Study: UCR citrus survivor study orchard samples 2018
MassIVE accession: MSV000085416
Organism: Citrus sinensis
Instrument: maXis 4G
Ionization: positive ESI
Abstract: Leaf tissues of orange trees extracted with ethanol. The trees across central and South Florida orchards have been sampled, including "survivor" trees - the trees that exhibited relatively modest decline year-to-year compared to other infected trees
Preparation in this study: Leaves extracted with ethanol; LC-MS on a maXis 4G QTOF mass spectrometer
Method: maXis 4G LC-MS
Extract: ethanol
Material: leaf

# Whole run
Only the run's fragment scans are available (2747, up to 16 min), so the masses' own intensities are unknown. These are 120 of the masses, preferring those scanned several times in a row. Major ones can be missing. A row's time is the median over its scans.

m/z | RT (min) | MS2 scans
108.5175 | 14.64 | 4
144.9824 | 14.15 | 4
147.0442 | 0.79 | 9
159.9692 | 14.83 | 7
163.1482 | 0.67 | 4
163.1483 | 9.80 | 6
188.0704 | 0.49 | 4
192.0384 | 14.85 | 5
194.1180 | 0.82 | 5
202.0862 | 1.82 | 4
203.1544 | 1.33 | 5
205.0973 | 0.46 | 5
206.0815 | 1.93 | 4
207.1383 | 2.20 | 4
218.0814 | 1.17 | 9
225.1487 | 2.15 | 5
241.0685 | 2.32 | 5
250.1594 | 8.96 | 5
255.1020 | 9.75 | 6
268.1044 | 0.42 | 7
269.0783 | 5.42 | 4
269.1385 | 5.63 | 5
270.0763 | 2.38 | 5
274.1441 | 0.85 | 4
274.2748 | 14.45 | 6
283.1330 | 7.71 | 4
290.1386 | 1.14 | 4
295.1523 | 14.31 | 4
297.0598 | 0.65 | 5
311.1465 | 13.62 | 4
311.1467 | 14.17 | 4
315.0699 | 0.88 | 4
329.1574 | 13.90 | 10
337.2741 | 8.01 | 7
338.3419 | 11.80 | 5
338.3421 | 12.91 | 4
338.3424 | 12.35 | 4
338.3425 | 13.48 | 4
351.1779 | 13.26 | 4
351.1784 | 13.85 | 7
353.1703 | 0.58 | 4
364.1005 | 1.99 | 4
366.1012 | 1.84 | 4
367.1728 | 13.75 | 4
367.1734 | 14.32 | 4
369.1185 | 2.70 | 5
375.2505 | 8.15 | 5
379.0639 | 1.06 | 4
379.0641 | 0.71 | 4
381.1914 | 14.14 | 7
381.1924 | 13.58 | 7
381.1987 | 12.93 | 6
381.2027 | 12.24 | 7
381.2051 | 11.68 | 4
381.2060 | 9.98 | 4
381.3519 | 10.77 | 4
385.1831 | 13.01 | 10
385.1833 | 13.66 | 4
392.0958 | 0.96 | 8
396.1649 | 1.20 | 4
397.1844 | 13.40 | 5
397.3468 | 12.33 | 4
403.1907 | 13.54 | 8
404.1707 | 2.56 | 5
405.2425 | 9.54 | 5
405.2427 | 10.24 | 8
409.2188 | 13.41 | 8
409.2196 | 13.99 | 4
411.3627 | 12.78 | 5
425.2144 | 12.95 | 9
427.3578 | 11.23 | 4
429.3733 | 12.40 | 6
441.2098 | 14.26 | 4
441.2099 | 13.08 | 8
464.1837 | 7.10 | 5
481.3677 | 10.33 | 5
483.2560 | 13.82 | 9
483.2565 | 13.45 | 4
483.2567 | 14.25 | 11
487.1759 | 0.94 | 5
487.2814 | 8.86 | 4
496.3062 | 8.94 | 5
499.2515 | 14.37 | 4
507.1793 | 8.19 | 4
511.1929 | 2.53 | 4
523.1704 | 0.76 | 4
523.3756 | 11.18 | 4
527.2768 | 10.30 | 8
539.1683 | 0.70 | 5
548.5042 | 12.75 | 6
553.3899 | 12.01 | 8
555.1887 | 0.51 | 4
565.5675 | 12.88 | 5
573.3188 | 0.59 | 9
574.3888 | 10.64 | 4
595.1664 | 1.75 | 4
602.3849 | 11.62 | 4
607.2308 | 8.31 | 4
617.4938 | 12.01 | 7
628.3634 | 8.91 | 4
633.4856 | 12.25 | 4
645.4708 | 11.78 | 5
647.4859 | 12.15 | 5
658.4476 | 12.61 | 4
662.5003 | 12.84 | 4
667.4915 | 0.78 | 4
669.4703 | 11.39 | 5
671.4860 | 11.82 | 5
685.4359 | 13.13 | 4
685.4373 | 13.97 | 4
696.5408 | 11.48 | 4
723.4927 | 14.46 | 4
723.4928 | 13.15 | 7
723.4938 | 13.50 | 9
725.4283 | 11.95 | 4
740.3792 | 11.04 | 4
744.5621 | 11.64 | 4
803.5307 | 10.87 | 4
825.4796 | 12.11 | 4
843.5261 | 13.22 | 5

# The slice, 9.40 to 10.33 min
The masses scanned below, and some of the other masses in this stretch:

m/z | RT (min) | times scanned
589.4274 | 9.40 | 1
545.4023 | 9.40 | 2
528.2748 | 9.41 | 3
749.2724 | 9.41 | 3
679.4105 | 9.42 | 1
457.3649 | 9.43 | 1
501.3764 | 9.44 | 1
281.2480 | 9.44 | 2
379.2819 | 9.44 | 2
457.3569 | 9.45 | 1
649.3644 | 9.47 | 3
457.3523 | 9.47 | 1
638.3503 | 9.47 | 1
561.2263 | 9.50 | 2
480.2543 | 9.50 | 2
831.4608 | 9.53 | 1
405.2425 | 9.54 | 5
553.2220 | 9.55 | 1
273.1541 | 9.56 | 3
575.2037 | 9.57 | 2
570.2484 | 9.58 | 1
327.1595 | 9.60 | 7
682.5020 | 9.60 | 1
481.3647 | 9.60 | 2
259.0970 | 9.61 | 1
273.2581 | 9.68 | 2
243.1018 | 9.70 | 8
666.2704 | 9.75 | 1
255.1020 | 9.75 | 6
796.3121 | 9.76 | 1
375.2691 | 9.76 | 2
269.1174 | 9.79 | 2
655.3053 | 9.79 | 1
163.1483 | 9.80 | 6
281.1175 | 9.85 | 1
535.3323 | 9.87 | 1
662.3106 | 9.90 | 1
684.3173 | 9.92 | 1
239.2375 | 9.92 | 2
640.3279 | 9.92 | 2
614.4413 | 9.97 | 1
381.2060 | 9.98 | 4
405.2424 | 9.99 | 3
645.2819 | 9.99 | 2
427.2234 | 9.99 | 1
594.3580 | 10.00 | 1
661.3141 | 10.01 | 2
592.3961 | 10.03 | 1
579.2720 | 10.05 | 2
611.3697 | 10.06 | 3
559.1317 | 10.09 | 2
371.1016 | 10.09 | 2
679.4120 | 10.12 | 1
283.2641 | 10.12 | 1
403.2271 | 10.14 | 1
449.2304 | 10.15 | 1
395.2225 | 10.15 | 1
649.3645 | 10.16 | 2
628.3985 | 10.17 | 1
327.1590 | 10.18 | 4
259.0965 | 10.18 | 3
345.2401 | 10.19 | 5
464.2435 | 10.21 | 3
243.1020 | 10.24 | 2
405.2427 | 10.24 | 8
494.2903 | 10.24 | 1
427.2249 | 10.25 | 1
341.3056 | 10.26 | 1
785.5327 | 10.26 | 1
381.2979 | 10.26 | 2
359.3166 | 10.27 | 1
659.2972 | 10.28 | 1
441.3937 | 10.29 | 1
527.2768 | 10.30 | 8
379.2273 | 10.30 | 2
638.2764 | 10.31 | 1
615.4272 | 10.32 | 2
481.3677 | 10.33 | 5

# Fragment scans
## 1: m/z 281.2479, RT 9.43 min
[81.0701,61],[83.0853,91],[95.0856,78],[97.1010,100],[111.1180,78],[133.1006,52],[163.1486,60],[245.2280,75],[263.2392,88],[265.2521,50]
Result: C18H33O2+; most likely C18H32O2 as [M+H]+. No structure assigned.
Peaks: 163.1486 = C12H19+; 133.1006 = C10H13+; 97.1010 = C7H13+; 95.0856 = C7H11+; 83.0853 = C6H11+; 81.0701 = C6H9+

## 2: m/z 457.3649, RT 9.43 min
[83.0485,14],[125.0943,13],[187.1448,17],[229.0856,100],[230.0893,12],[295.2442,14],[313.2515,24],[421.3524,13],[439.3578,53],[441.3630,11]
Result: The ion is C30H49O3+. This scan alone may not settle the call.

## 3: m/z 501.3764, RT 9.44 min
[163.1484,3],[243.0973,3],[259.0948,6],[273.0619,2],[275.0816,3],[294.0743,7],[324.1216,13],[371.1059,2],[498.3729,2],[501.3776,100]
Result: Ion formula probably C26H54NaO7+. Another ion of the same compound would help confirm this.

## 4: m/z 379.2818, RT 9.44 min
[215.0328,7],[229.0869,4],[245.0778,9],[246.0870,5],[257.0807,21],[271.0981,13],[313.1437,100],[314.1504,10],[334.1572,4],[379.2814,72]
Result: Ion formula probably C21H40NaO4+. Another ion of the same compound would help confirm this. Some main peaks are unassigned, so the spectrum may be mixed.

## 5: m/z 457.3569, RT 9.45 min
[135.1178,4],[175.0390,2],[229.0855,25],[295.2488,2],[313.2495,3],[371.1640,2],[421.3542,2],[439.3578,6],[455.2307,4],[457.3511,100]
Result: Unknown.

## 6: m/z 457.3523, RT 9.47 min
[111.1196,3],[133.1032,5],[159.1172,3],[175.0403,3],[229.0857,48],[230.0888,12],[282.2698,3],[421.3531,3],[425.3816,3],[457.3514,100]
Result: Ion formula probably C24H50NaO6+. Another ion of the same compound would help confirm this.

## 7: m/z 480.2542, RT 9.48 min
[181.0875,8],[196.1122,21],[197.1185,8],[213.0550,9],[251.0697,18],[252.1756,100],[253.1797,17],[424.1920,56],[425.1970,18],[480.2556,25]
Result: Candidate ion formulas, none certain: C32H34NO3+, score 0.60. Top candidate: [M+H]+ of C32H33NO3. If C32H34NO3+: assigned product ions: 424.1920 C28H26NO3+, 252.1756 C18H22N+, 251.0697 C16H11O3+, 213.0550 C13H9O3+, 196.1122 C14H14N+. Neutral losses: C4H8 to 424.1920.

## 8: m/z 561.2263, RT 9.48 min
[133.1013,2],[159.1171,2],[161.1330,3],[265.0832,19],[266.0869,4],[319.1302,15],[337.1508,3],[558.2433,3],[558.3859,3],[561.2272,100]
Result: Fragments with one fitting formula: 161.1330 C12H17+, 159.1171 C12H15+, 133.1013 C10H13+.

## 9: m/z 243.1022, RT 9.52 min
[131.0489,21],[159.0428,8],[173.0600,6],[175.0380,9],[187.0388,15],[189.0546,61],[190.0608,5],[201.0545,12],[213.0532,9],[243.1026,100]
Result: The ion is C15H15O3+.
Peaks: 243.1026 = precursor; 201.0545 = C12H9O3+ loss of C3H6; 189.0546 = C11H9O3+ loss of C4H6; 187.0388 = C11H7O3+ loss of C4H8; 175.0380 = C10H7O3+ loss of C5H8; 173.0600 = C11H9O2+ loss of C4H6O; 131.0489 = C9H7O+

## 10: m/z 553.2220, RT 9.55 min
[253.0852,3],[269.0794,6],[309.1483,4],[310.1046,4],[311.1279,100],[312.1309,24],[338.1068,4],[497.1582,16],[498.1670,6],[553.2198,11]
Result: Candidate ion formulas, none certain: C26H37N2O9S+, score 0.09. Neutral losses: C4H8 to 497.1582.

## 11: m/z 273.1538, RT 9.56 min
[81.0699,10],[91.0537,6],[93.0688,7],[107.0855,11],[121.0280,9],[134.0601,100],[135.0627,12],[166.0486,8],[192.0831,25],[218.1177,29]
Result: Fragments with one fitting formula: 107.0855 C8H11+, 81.0699 C6H9+.

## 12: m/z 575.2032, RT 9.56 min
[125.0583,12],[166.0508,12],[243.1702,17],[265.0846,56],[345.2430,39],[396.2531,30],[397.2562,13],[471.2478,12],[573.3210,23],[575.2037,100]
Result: Not annotated.

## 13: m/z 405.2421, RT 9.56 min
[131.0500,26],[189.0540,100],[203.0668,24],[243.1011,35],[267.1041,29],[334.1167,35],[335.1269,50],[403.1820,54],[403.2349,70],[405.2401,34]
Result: No confident match or formula.

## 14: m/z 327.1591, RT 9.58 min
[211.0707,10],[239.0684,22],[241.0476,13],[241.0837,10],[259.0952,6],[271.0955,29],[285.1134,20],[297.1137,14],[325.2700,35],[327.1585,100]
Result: The ion is C20H23O4+. This scan alone may not settle the call.

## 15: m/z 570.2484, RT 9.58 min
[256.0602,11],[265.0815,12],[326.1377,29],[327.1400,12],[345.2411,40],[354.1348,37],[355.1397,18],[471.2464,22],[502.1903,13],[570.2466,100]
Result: Candidate ion formulas, none certain: C26H40N3O9S+, score 0.09.

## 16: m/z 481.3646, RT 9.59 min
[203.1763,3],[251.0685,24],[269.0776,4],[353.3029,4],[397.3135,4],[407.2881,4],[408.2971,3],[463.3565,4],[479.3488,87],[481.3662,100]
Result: Candidate ion formulas, none certain: C30H50NaO3+, score 0.23.

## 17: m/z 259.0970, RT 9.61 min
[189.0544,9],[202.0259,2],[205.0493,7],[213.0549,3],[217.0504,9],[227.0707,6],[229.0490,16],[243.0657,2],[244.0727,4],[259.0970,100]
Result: The ion is C15H15O4+.
Peaks: 259.0970 = precursor; 244.0727 = C14H12O4+•; 243.0657 = C14H11O4+ loss of CH4; 229.0490 = C13H9O4+ loss of C2H6; 227.0707 = C14H11O3+ loss of CH4O; 217.0504 = C12H9O4+ loss of C3H6; 213.0549 = C13H9O3+ loss of C2H6O; 205.0493 = C11H9O4+ loss of C4H6; 202.0259 = C11H6O4+•; 189.0544 = C11H9O3+ loss of C4H6O

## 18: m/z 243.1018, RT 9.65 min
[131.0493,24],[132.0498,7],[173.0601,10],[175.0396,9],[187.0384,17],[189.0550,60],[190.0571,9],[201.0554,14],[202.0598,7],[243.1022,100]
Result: The ion is C15H15O3+.
Peaks: 243.1022 = precursor; 201.0554 = C12H9O3+ loss of C3H6; 189.0550 = C11H9O3+ loss of C4H6; 187.0384 = C11H7O3+ loss of C4H8; 175.0396 = C10H7O3+ loss of C5H8; 173.0601 = C11H9O2+ loss of C4H6O; 131.0493 = C9H7O+

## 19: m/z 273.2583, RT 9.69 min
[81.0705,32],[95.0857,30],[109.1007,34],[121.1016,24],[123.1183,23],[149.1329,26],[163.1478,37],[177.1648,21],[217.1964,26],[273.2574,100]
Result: The ion is C20H33+.
Peaks: 273.2574 = precursor; 163.1478 = C12H19+; 149.1329 = C11H17+; 121.1016 = C9H13+; 109.1007 = C8H13+; 95.0857 = C7H11+; 81.0705 = C6H9+

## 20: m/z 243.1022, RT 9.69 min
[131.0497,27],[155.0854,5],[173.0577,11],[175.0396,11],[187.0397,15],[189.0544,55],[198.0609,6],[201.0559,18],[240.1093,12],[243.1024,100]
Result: The ion is C15H15O3+.
Peaks: 243.1024 = precursor; 189.0544 = C11H9O3+ loss of C4H6; 187.0397 = C11H7O3+ loss of C4H8; 175.0396 = C10H7O3+ loss of C5H8; 155.0854 = C12H11+ loss of C3H4O3; 131.0497 = C9H7O+

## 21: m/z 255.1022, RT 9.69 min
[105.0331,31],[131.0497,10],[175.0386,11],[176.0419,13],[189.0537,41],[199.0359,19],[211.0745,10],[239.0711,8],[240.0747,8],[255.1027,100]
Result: The ion is C16H15O3+.
Chance of each structure for C16H14O3 [M+H]+: Ketoprofen, CC(C(=O)O)c1cccc(C(=O)c2ccccc2)c1 0.07; 3-(alpha,alpha-dimethylallyl)psoralen, C=CC(C)(C)c1cc2cc3ccoc3cc2oc1=O 0.03; other 0.90
Peaks: 255.1027 = precursor; 239.0711 = C15H11O3+ loss of CH4; 211.0745 = C14H11O2+ loss of C2H4O; 189.0537 = C11H9O3+ loss of C5H6; 175.0386 = C10H7O3+ loss of C6H8; 131.0497 = C9H7O+; 105.0331 = C7H5O+

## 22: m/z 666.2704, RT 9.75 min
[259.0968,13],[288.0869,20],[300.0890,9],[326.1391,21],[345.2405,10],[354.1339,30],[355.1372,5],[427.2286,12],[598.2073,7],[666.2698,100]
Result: Neutral losses: C5H8 to 598.2073.

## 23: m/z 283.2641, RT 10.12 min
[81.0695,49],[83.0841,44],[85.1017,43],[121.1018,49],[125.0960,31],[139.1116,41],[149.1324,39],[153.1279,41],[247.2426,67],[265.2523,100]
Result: The ion is C18H35O2+.
Peaks: 265.2523 = C18H33O+ loss of H2O; 247.2426 = C18H31+ loss of 2 H2O; 153.1279 = C10H17O+; 149.1324 = C11H17+; 139.1116 = C9H15O+; 125.0960 = C8H13O+; 121.1018 = C9H13+; 85.1017 = C6H13+; 81.0695 = C6H9+

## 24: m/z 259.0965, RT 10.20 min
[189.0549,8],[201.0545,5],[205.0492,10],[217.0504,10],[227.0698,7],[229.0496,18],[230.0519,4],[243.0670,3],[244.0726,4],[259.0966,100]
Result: The ion is C15H15O4+. Likely class: Coumarins and derivatives.
Peaks: 259.0966 = precursor; 244.0726 = C14H12O4+•; 229.0496 = C13H9O4+ loss of C2H6; 227.0698 = C14H11O3+ loss of CH4O; 217.0504 = C12H9O4+ loss of C3H6; 205.0492 = C11H9O4+ loss of C4H6; 201.0545 = C12H9O3+ loss of C3H6O; 189.0549 = C11H9O3+ loss of C4H6O

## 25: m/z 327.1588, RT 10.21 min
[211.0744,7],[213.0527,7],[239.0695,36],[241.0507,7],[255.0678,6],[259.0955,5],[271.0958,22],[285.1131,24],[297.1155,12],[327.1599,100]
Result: C20H23O4+; most likely C20H22O4 as [M+H]+. No structure assigned. This scan alone may not settle the call.
Chance of each structure for C20H22O4 [M+H]+: Dentatin, C=CC(C)(C)c1c2c(c(OC)c3ccc(=O)oc13)C=CC(C)(C)O2 0.22; C=CC(C)(C)c1c(OC)c2c(c3ccc(=O)oc13)OC(C)(C)C=C2 0.10; other 0.68
Peaks: 327.1599 = precursor; 285.1131 = C17H17O4+ loss of C3H6; 271.0958 = C16H15O4+ loss of C4H8; 259.0955 = C15H15O4+ loss of C5H8; 239.0695 = C15H11O3+ loss of C5H12O; 211.0744 = C14H11O2+

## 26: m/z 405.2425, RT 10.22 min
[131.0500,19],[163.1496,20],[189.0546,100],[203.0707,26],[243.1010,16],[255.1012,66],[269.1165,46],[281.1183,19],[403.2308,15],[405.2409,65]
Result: No confident match or formula.

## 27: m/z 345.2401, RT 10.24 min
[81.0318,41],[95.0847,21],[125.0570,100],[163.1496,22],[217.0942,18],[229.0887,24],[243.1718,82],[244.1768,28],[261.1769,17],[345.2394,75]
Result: Ion formula probably C20H34NaO3+.
Peaks: 345.2394 = precursor; 243.1718 = C15H24NaO+; 125.0570 = C5H10NaO2+; 95.0847 = C7H11+; 81.0318 = C3H6NaO+

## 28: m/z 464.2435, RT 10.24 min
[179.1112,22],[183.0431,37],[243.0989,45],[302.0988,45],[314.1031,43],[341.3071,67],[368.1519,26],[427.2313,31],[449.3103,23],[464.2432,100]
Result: No annotation.

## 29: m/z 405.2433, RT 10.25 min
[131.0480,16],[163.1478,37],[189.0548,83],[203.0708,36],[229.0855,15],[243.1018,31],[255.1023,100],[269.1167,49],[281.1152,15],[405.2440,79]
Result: Fragments with one fitting formula: 163.1478 C12H19+.

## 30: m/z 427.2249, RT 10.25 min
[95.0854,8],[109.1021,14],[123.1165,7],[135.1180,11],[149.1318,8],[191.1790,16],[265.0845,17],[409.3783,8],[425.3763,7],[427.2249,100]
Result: Fragments with one fitting formula: 149.1318 C11H17+, 123.1165 C9H15+, 95.0854 C7H11+.

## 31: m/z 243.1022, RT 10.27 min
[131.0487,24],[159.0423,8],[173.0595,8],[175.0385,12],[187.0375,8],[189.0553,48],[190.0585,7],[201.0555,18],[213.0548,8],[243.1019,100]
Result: The ion is C15H15O3+.
Peaks: 243.1019 = precursor; 213.0548 = C13H9O3+ loss of C2H6; 201.0555 = C12H9O3+ loss of C3H6; 189.0553 = C11H9O3+ loss of C4H6; 175.0385 = C10H7O3+ loss of C5H8; 173.0595 = C11H9O2+ loss of C4H6O; 131.0487 = C9H7O+

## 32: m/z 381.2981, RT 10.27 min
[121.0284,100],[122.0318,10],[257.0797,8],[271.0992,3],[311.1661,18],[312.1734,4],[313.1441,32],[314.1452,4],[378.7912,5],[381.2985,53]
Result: The ion is C21H42NaO4+. Another ion of the same compound would help confirm this.

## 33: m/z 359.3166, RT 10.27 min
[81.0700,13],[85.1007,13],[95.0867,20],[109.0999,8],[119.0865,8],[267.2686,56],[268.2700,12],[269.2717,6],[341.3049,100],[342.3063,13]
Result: Likely the lipid MG 18:0 (C21H42O4, [M+H]+).
Peaks: 341.3049 = C21H41O3+ loss of H2O; 267.2686 = C18H35O+ loss of C3H8O3; 85.1007 = C6H13+; 81.0700 = C6H9+

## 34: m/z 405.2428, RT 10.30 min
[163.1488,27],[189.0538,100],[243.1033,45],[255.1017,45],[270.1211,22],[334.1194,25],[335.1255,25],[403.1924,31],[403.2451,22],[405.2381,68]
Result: Fragments with one fitting formula: 163.1488 C12H19+.

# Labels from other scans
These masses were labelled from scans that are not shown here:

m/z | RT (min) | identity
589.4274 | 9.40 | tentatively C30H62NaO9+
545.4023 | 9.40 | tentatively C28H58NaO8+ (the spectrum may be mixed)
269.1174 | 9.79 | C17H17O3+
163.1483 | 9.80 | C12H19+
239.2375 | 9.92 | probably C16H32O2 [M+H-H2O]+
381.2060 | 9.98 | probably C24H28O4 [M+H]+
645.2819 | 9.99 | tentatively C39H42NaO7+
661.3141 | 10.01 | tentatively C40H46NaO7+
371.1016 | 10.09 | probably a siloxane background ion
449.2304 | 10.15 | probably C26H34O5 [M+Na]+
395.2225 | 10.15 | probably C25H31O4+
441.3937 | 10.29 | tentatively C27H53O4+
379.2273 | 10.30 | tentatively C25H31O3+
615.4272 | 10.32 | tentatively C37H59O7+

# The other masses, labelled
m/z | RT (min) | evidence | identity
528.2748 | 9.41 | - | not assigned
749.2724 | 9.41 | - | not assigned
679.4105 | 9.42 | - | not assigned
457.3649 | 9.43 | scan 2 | probably C30H49O3+
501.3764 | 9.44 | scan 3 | tentatively C26H54NaO7+
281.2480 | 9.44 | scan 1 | probably C18H32O2 [M+H]+
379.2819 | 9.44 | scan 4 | tentatively C21H40NaO4+ (the spectrum may be mixed)
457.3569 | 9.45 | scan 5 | not assigned
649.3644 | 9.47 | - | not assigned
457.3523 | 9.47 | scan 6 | tentatively C24H50NaO6+
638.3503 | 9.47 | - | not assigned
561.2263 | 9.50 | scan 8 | not assigned
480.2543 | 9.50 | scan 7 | not assigned
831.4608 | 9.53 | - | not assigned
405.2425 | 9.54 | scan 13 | not assigned
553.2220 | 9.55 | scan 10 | not assigned
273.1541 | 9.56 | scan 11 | not assigned
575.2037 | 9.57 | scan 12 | not assigned
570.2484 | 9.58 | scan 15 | not assigned
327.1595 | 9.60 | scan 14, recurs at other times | probably C20H23O4+ (perhaps background, or a peak's tail)
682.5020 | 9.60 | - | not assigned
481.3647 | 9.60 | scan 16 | not assigned
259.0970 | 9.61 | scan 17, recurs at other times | C15H15O4+ (perhaps background, or a peak's tail)
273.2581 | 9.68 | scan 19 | C20H33+
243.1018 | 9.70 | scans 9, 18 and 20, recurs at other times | C15H15O3+ (perhaps background, or a peak's tail)
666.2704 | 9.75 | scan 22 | not assigned
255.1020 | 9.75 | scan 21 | C16H15O3+
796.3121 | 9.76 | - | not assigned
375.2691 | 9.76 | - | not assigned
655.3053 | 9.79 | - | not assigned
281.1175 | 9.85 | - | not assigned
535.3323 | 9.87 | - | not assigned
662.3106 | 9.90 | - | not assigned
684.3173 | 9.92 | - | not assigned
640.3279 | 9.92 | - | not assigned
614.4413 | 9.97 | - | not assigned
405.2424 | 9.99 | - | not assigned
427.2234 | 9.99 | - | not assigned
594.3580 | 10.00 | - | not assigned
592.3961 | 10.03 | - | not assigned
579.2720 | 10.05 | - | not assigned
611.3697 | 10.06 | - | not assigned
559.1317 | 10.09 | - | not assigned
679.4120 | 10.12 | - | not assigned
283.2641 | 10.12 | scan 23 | C18H35O2+
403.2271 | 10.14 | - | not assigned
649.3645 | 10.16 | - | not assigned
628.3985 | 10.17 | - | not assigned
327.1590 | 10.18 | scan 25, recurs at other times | probably C20H22O4 [M+H]+ (perhaps background, or a peak's tail)
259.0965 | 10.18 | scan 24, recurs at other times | C15H15O4+ (perhaps background, or a peak's tail)
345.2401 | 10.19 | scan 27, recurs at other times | tentatively C20H34NaO3+ (perhaps background, or a peak's tail)
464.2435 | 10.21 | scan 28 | not assigned
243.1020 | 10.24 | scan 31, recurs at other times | C15H15O3+ (perhaps background, or a peak's tail)
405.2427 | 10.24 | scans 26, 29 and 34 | not assigned
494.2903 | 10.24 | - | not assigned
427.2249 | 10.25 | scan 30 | not assigned
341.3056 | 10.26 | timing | probably [M+H-H2O]+ of the molecule that gives 359.3166 (likely MG 18:0)
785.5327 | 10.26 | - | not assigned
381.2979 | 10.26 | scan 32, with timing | probably [M+Na]+ of the molecule that gives 359.3166 (likely MG 18:0)
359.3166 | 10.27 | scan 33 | likely MG 18:0, C21H42O4 [M+H]+
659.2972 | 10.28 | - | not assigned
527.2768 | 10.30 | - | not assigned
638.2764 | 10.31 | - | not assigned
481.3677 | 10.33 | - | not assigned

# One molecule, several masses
- At 10.27 min, 3 masses probably come from one molecule, likely MG 18:0 (C21H42O4): 359.3166 [M+H]+, 381.2979 [M+Na]+ and 341.3056 [M+H-H2O]+.